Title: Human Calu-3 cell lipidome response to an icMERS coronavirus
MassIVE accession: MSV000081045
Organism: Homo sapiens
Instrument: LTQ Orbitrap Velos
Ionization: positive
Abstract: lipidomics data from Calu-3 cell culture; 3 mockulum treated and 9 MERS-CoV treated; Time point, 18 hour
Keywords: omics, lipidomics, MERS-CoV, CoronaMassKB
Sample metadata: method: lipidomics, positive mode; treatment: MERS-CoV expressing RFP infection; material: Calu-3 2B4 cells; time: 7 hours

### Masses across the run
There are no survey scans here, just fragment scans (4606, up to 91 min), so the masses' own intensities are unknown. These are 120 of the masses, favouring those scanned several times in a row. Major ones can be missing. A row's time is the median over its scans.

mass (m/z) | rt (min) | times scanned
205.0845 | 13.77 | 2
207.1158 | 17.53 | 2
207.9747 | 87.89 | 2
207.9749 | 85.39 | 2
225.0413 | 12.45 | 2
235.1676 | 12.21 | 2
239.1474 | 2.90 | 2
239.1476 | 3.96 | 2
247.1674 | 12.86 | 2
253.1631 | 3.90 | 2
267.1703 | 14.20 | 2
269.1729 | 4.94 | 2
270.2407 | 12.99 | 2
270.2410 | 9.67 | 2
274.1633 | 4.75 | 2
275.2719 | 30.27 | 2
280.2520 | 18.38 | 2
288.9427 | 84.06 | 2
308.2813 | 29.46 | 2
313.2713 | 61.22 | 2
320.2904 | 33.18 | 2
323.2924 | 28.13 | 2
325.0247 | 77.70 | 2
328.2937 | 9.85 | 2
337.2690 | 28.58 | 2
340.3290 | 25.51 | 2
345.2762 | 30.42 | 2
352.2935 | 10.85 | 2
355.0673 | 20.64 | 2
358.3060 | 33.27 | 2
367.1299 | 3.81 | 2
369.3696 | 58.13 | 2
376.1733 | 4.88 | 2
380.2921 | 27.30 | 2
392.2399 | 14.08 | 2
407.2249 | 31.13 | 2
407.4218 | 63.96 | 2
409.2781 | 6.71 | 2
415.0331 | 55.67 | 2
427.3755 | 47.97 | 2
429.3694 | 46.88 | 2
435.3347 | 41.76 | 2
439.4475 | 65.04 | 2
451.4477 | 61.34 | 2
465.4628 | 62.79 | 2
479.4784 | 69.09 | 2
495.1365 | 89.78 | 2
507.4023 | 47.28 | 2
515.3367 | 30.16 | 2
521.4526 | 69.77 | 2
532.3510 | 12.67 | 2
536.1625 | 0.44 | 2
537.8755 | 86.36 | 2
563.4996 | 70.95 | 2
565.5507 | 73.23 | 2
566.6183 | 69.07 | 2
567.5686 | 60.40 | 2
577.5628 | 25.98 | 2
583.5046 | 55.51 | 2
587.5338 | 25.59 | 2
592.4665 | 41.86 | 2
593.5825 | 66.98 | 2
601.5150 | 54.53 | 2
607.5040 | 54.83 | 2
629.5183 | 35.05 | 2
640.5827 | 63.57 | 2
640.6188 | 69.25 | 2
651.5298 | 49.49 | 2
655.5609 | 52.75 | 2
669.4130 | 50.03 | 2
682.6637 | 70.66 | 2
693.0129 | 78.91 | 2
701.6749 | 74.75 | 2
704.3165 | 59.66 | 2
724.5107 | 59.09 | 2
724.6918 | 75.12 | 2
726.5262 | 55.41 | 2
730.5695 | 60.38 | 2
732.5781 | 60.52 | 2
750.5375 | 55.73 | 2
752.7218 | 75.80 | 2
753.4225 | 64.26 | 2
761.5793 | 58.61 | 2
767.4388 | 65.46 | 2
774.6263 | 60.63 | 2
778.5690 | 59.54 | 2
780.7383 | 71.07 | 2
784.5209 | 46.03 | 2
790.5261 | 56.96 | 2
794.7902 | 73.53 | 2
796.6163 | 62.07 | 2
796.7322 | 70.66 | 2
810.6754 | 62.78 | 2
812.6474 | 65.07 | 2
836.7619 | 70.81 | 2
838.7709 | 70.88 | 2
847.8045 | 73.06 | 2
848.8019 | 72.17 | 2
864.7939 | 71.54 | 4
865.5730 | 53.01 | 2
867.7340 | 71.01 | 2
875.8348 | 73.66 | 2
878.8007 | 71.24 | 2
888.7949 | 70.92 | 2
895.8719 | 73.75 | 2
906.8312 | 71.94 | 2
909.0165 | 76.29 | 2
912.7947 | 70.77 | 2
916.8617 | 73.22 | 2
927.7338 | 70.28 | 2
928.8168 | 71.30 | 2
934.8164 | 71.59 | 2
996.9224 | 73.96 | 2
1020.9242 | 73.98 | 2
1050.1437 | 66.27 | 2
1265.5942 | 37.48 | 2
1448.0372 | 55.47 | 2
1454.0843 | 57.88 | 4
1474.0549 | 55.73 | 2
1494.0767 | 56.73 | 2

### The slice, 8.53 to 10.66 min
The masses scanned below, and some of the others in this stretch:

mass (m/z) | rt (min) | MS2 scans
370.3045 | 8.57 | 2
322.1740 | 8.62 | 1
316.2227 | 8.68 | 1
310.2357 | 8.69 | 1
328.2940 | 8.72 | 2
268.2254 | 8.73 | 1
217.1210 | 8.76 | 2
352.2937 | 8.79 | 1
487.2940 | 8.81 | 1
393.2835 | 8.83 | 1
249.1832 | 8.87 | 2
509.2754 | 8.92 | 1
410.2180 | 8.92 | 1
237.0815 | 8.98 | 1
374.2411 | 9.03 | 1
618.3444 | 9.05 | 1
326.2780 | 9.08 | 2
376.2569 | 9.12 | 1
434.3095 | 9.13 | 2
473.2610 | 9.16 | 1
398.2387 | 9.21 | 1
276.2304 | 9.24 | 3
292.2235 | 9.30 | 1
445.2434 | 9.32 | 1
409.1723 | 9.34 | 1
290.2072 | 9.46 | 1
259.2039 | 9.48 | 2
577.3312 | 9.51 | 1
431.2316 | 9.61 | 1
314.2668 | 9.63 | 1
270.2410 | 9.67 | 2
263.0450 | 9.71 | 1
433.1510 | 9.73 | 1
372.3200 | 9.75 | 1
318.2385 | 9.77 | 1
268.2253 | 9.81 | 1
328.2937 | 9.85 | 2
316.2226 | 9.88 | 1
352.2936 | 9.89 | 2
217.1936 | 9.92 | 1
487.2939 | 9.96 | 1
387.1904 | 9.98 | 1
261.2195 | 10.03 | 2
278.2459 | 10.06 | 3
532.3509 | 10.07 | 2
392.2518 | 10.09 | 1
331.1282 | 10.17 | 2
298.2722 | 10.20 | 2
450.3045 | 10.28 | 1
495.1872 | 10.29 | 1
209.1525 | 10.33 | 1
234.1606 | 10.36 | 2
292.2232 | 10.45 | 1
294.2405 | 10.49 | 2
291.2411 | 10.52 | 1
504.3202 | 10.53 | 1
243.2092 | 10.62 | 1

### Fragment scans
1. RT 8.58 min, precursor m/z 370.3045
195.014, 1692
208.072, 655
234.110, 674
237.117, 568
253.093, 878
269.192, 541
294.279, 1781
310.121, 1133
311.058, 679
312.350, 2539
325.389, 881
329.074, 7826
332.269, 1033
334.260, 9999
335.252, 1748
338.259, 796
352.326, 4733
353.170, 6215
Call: Tentative composition C20H40N3O3+. This scan alone may not settle the call. Some main peaks are unassigned, so the spectrum may be mixed.

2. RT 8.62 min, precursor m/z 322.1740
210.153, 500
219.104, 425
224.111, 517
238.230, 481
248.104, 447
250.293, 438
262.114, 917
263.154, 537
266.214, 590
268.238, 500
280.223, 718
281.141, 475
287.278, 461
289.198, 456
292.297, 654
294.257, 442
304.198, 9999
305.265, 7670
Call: Tentative composition C16H24N3O4+. This scan alone may not settle the call. Some main peaks are unassigned, so the spectrum may be mixed.

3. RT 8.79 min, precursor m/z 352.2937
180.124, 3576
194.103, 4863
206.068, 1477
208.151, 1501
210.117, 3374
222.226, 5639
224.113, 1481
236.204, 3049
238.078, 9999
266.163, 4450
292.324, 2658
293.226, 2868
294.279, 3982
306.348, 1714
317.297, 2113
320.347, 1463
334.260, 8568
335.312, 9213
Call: Tentative composition C20H38N3O2+. This scan alone may not settle the call. Some main peaks are unassigned, so the spectrum may be mixed.

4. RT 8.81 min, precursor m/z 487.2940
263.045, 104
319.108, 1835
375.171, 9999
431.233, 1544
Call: [M+H]+ of C29H43O4P; best candidate, uncertain: CC(C)(C)c1cc2c(c(C(C)(C)C)c1)OP(=O)(O)Oc1c(cc(C(C)(C)C)cc1C(C)(C)C)C2. Likely class: Organic phosphoric acids and derivatives.
Ranked candidates for C29H43O4P [M+H]+: CC(C)(C)c1cc2c(c(C(C)(C)C)c1)OP(=O)(O)Oc1c(cc(C(C)(C)C)cc1C(C)(C)C)C2 (0.54); CC(C)(C)c1ccc2c(C(C)(C)C)c1Cc1c(C(C)(C)C)ccc(c1C(C)(C)C)OP(=O)(O)O2 (0.04); COP1(=O)Oc2c(cc(C(C)(C)C)cc2C(C)(C)C)-c2cc(C(C)(C)C)cc(C(C)(C)C)c2O1 (0.04); CC(C)(C)c1cc2c(c(C(C)(C)C)c1)Cc1c(cc(C(C)(C)C)cc1C(C)(C)C)OP(=O)(O)O2 (0.04); something else (0.34)
Peaks: 319.108 = C17H20O4P+; 375.171 = C21H28O4P+; 431.233 = C25H36O4P+

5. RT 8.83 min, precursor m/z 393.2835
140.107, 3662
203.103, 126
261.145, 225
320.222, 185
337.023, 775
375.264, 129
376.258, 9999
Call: Tentative composition C21H37N4O3+. This scan alone may not settle the call.
Peaks: 140.107 = C8H14NO+; 376.258 = C21H34N3O3+

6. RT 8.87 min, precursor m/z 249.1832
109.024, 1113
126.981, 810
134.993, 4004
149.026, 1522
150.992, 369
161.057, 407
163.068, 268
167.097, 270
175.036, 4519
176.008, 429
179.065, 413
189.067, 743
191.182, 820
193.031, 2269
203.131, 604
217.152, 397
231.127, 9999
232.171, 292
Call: Composition C16H25O2+; not identified further. This scan alone may not settle the call. Some main peaks are unassigned, so the spectrum may be mixed.

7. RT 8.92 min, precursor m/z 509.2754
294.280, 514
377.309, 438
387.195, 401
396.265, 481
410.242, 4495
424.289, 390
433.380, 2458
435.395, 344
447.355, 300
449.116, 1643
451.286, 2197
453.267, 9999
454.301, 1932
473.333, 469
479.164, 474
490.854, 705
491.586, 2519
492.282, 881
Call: Tentative composition C29H43NaO4P+. Another ion of the same compound would help confirm this.

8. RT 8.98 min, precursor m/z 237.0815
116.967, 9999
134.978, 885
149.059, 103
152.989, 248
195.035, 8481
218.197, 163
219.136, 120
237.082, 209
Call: Reads as inorganic or metal-containing ion.

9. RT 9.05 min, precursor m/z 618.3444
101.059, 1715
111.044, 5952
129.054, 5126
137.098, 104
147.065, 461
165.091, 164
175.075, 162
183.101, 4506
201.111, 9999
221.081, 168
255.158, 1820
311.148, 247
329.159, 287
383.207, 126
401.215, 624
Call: [M+NH4]+ of C30H48O12; best candidate, uncertain: (AA-BD)3 cyclic, O=C1CCCCC(=O)OCCCCOC(=O)CCCCC(=O)OCCCCOC(=O)CCCCC(=O)OCCCCO1.
Ranked candidates for C30H48O12 [M+NH4]+: (AA-BD)3 cyclic, O=C1CCCCC(=O)OCCCCOC(=O)CCCCC(=O)OCCCCOC(=O)CCCCC(=O)OCCCCO1 (0.67); something else (0.33)
Peaks: 101.059 = C5H9O2+; 111.044 = C6H7O2+; 129.054 = C6H9O3+; 147.065 = C6H11O4+; 183.101 = C10H15O3+; 201.111 = C10H17O4+; 255.158 = C14H23O4+; 401.215 = C20H33O8+

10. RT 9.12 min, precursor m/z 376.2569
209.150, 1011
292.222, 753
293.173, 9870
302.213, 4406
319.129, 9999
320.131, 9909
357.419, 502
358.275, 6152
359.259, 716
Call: Tentative composition C21H34N3O3+. Another ion of the same compound would help confirm this.

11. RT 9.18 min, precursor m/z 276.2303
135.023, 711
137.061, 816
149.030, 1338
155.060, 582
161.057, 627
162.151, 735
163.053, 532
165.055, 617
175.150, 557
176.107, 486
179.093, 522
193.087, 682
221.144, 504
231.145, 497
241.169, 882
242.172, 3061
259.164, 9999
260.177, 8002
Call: Composition C18H30NO+; not identified further. This scan alone may not settle the call. Some main peaks are unassigned, so the spectrum may be mixed.

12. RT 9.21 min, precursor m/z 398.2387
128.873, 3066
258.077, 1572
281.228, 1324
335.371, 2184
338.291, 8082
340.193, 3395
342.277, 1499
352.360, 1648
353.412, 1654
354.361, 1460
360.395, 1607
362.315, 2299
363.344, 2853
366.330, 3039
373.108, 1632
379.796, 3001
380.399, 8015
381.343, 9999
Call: Composition C21H33N3NaO3+; not identified further. Another ion of the same compound would help confirm this.

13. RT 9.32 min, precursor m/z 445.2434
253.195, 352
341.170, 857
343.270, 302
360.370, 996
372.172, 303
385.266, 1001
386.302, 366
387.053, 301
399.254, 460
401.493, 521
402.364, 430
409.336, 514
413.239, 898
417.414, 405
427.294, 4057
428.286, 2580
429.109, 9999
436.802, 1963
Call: Reads as siloxane background ion. This scan alone may not settle the call.

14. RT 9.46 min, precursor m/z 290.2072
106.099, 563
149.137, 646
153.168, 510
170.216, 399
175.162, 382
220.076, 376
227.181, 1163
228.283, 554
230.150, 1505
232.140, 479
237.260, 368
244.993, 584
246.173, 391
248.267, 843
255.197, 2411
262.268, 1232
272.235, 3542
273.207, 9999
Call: Composition C16H29NNaO2+; not identified further. Another ion of the same compound would help confirm this.

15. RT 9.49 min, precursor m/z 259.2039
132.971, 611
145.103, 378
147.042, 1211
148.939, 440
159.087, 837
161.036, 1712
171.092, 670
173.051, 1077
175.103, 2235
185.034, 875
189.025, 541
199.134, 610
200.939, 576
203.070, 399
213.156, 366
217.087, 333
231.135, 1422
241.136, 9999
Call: Composition C18H27O+; not identified further. This scan alone may not settle the call. Some main peaks are unassigned, so the spectrum may be mixed.

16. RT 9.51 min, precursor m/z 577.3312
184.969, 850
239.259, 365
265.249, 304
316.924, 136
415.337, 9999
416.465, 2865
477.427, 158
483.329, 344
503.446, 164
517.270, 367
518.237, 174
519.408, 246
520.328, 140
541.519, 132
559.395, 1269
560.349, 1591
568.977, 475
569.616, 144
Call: Tentative composition C30H50NaO9+. This scan alone may not settle the call.

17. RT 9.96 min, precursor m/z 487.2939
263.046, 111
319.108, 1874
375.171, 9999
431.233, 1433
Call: [M+H]+ of C29H43O4P; best candidate, uncertain: CC(C)(C)c1cc2c(c(C(C)(C)C)c1)OP(=O)(O)Oc1c(cc(C(C)(C)C)cc1C(C)(C)C)C2.
Ranked candidates for C29H43O4P [M+H]+: CC(C)(C)c1cc2c(c(C(C)(C)C)c1)OP(=O)(O)Oc1c(cc(C(C)(C)C)cc1C(C)(C)C)C2 (0.54); CC(C)(C)c1ccc2c(C(C)(C)C)c1Cc1c(C(C)(C)C)ccc(c1C(C)(C)C)OP(=O)(O)O2 (0.04); COP1(=O)Oc2c(cc(C(C)(C)C)cc2C(C)(C)C)-c2cc(C(C)(C)C)cc(C(C)(C)C)c2O1 (0.04); CC(C)(C)c1cc2c(c(C(C)(C)C)c1)Cc1c(cc(C(C)(C)C)cc1C(C)(C)C)OP(=O)(O)O2 (0.04); something else (0.34)
Peaks: 319.108 = C17H20O4P+; 375.171 = C21H28O4P+; 431.233 = C25H36O4P+

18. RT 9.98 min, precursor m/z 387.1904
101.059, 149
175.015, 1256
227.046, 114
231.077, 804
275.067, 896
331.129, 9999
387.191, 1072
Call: Precursor loses C4H8 to 331.129. Candidate ion formulas, none certain: C19H32O6P+, score 0.58; C24H28NaO3+, score 0.09. Assuming C19H32O6P+: peaks explained: 331.129 C15H24O6P+, 275.067 C11H16O6P+, 231.077 C10H16O4P+, 175.015 C6H8O4P+. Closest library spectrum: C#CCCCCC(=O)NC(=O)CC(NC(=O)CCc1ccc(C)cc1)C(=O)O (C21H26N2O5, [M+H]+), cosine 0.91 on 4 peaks; too weak to name it.

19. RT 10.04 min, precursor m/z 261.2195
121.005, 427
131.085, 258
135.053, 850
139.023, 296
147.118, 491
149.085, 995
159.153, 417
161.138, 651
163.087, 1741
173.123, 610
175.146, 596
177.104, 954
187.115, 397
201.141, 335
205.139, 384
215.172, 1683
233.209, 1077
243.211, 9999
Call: Tentative composition C18H29O+.

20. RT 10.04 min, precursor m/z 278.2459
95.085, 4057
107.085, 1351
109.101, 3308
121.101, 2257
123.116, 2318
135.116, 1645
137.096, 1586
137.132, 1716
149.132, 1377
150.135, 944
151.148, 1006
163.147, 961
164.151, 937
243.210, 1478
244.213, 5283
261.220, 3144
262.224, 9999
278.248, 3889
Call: Composition C18H32NO+; not identified further. This scan alone may not settle the call.
Peaks: 95.085 = C7H11+; 107.085 = C8H11+; 109.101 = C8H13+; 121.101 = C9H13+; 123.116 = C9H15+; 135.116 = C10H15+; 137.096 = C9H13O+; 137.132 = C10H17+; 149.132 = C11H17+; 151.148 = C11H19+; 163.147 = C12H19+; 243.210 = C18H27+; 261.220 = C18H29O+; 278.248 = C18H32NO+ precursor

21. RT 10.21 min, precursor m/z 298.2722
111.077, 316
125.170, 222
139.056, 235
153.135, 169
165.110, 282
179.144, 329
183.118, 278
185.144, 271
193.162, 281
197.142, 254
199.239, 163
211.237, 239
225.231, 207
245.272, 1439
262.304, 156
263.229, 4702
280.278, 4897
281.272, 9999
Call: Tentative composition C18H36NO2+.

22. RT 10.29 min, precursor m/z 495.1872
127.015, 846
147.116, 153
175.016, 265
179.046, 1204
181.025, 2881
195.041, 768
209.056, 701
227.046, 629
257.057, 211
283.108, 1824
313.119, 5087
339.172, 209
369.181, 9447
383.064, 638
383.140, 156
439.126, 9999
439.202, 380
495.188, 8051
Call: Precursor loses C4H8 to 439.126. Candidate ion formulas, none certain: C26H33NaO6P+, score 0.09. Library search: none.

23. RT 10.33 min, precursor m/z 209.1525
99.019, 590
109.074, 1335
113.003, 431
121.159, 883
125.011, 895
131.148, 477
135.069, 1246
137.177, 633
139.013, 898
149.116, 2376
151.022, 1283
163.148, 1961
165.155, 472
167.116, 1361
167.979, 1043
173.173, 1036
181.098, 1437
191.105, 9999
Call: Composition C13H21O2+; not identified further. This scan alone may not settle the call. Some main peaks are unassigned, so the spectrum may be mixed.

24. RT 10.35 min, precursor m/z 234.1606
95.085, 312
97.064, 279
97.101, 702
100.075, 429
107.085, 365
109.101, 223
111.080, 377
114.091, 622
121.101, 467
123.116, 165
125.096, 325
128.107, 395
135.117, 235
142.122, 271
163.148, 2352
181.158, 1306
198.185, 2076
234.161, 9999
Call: Tentative composition C12H25ClNO+. This scan alone may not settle the call.
Peaks: 95.085 = C7H11+; 97.064 = C6H9O+; 97.101 = C7H13+; 100.075 = C5H10NO+; 107.085 = C8H11+; 109.101 = C8H13+; 111.080 = C7H11O+; 114.091 = C6H12NO+; 121.101 = C9H13+; 123.116 = C9H15+; 125.096 = C8H13O+; 128.107 = C7H14NO+; 142.122 = C8H16NO+; 198.185 = C12H24NO+; 234.161 = C12H25ClNO+ precursor

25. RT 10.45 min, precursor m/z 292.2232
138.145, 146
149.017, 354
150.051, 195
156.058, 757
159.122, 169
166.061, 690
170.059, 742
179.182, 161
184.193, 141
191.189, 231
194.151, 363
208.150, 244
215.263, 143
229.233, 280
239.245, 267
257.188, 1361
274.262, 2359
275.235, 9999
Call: Tentative composition C16H31NNaO2+. Another ion of the same compound would help confirm this. Some main peaks are unassigned, so the spectrum may be mixed.

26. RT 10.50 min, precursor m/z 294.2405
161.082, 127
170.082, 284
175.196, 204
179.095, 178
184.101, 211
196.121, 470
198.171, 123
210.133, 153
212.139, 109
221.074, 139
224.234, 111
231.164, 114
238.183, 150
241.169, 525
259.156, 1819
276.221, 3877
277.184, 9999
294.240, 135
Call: Tentative composition C18H32NO2+. This scan alone may not settle the call. Some main peaks are unassigned, so the spectrum may be mixed.

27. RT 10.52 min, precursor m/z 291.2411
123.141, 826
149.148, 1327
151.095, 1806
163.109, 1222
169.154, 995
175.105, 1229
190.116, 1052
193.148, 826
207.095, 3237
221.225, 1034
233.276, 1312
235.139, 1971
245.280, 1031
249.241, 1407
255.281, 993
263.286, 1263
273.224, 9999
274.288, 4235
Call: Tentative composition C18H31N2O+. This scan alone may not settle the call. Some main peaks are unassigned, so the spectrum may be mixed.

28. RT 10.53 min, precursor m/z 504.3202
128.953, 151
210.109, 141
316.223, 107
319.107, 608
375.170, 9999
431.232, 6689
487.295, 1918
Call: Tentative composition C29H47NO4P+.
Ranked candidates for C29H43O4P [M+NH4]+: CC(C)(C)c1cc2c(c(C(C)(C)C)c1)OP(=O)(O)Oc1c(cc(C(C)(C)C)cc1C(C)(C)C)C2 (0.47); something else (0.53)
Peaks: 319.107 = C17H20O4P+; 375.170 = C21H28O4P+; 431.232 = C25H36O4P+; 487.295 = C29H44O4P+

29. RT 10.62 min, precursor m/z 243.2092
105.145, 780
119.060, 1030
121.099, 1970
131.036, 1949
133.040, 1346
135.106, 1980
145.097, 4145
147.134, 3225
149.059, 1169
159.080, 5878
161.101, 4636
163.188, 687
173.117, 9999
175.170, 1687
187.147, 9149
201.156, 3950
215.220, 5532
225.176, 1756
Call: Composition C18H27+; not identified further. This scan alone may not settle the call. Some main peaks are unassigned, so the spectrum may be mixed.

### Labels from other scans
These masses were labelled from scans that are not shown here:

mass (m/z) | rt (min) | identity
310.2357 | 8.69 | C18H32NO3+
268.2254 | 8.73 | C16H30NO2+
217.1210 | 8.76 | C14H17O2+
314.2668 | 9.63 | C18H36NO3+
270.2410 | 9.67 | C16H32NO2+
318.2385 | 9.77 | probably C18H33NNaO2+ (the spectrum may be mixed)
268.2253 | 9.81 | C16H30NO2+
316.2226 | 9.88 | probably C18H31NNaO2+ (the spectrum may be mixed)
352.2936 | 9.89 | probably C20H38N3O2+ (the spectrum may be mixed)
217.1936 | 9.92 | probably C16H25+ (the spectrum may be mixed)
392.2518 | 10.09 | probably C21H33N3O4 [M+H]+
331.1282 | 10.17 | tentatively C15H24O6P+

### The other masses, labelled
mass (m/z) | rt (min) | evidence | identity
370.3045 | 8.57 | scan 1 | tentatively C20H40N3O3+ (the spectrum may be mixed)
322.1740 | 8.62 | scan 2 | tentatively C16H24N3O4+ (the spectrum may be mixed)
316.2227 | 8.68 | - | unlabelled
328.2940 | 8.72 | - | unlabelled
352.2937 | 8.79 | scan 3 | tentatively C20H38N3O2+ (the spectrum may be mixed)
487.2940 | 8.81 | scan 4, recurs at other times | tentatively CC(C)(C)c1cc2c(c(C(C)(C)C)c1)OP(=O)(O)Oc1c(cc(C(C)(C)C)cc1C(C)(C)C)C2, C29H43O4P [M+H]+, usually a lab contaminant (perhaps background, or a peak's tail)
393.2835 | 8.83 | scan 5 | tentatively C21H37N4O3+
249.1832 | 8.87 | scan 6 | probably C16H25O2+ (the spectrum may be mixed)
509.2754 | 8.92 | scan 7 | tentatively C29H43NaO4P+
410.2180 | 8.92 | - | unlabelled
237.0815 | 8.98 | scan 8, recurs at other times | probably an inorganic or metal-containing ion (perhaps background, or a peak's tail)
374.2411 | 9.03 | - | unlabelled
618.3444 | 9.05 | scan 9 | tentatively (AA-BD)3 cyclic, C30H48O12 [M+NH4]+, usually a lab contaminant
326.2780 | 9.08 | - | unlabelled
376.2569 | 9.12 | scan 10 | tentatively C21H34N3O3+
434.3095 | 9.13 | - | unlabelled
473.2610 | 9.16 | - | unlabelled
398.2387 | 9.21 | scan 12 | probably C21H33N3NaO3+
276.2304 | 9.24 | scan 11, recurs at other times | probably C18H30NO+ (the spectrum may be mixed) (perhaps background, or a peak's tail)
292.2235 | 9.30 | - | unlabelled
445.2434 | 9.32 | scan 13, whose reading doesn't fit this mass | unlabelled
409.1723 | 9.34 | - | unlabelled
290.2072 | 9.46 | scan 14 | probably C16H29NNaO2+
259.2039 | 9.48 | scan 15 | probably C18H27O+ (the spectrum may be mixed)
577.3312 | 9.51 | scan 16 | tentatively C30H50NaO9+
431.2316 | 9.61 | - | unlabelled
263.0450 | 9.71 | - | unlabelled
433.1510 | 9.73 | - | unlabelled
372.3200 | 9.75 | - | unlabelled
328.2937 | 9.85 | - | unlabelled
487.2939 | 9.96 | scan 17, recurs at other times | tentatively CC(C)(C)c1cc2c(c(C(C)(C)C)c1)OP(=O)(O)Oc1c(cc(C(C)(C)C)cc1C(C)(C)C)C2, C29H43O4P [M+H]+, usually a lab contaminant (perhaps background, or a peak's tail)
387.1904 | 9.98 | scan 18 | unlabelled
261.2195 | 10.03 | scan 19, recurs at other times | tentatively C18H29O+ (perhaps background, or a peak's tail)
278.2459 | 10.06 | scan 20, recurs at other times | probably C18H32NO+ (perhaps background, or a peak's tail)
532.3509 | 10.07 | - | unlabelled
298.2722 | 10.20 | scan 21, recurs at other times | tentatively C18H36NO2+ (perhaps background, or a peak's tail)
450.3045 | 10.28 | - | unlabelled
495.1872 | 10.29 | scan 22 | unlabelled
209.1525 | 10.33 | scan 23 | probably C13H21O2+ (the spectrum may be mixed)
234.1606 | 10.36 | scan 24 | tentatively C12H25ClNO+
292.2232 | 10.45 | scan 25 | tentatively C16H31NNaO2+ (the spectrum may be mixed)
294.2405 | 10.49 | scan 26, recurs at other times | tentatively C18H32NO2+ (the spectrum may be mixed) (perhaps background, or a peak's tail)
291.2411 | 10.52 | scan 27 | tentatively C18H31N2O+ (the spectrum may be mixed)
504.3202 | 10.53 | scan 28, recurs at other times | tentatively C29H47NO4P+ (perhaps background, or a peak's tail)
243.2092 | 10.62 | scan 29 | probably C18H27+ (the spectrum may be mixed)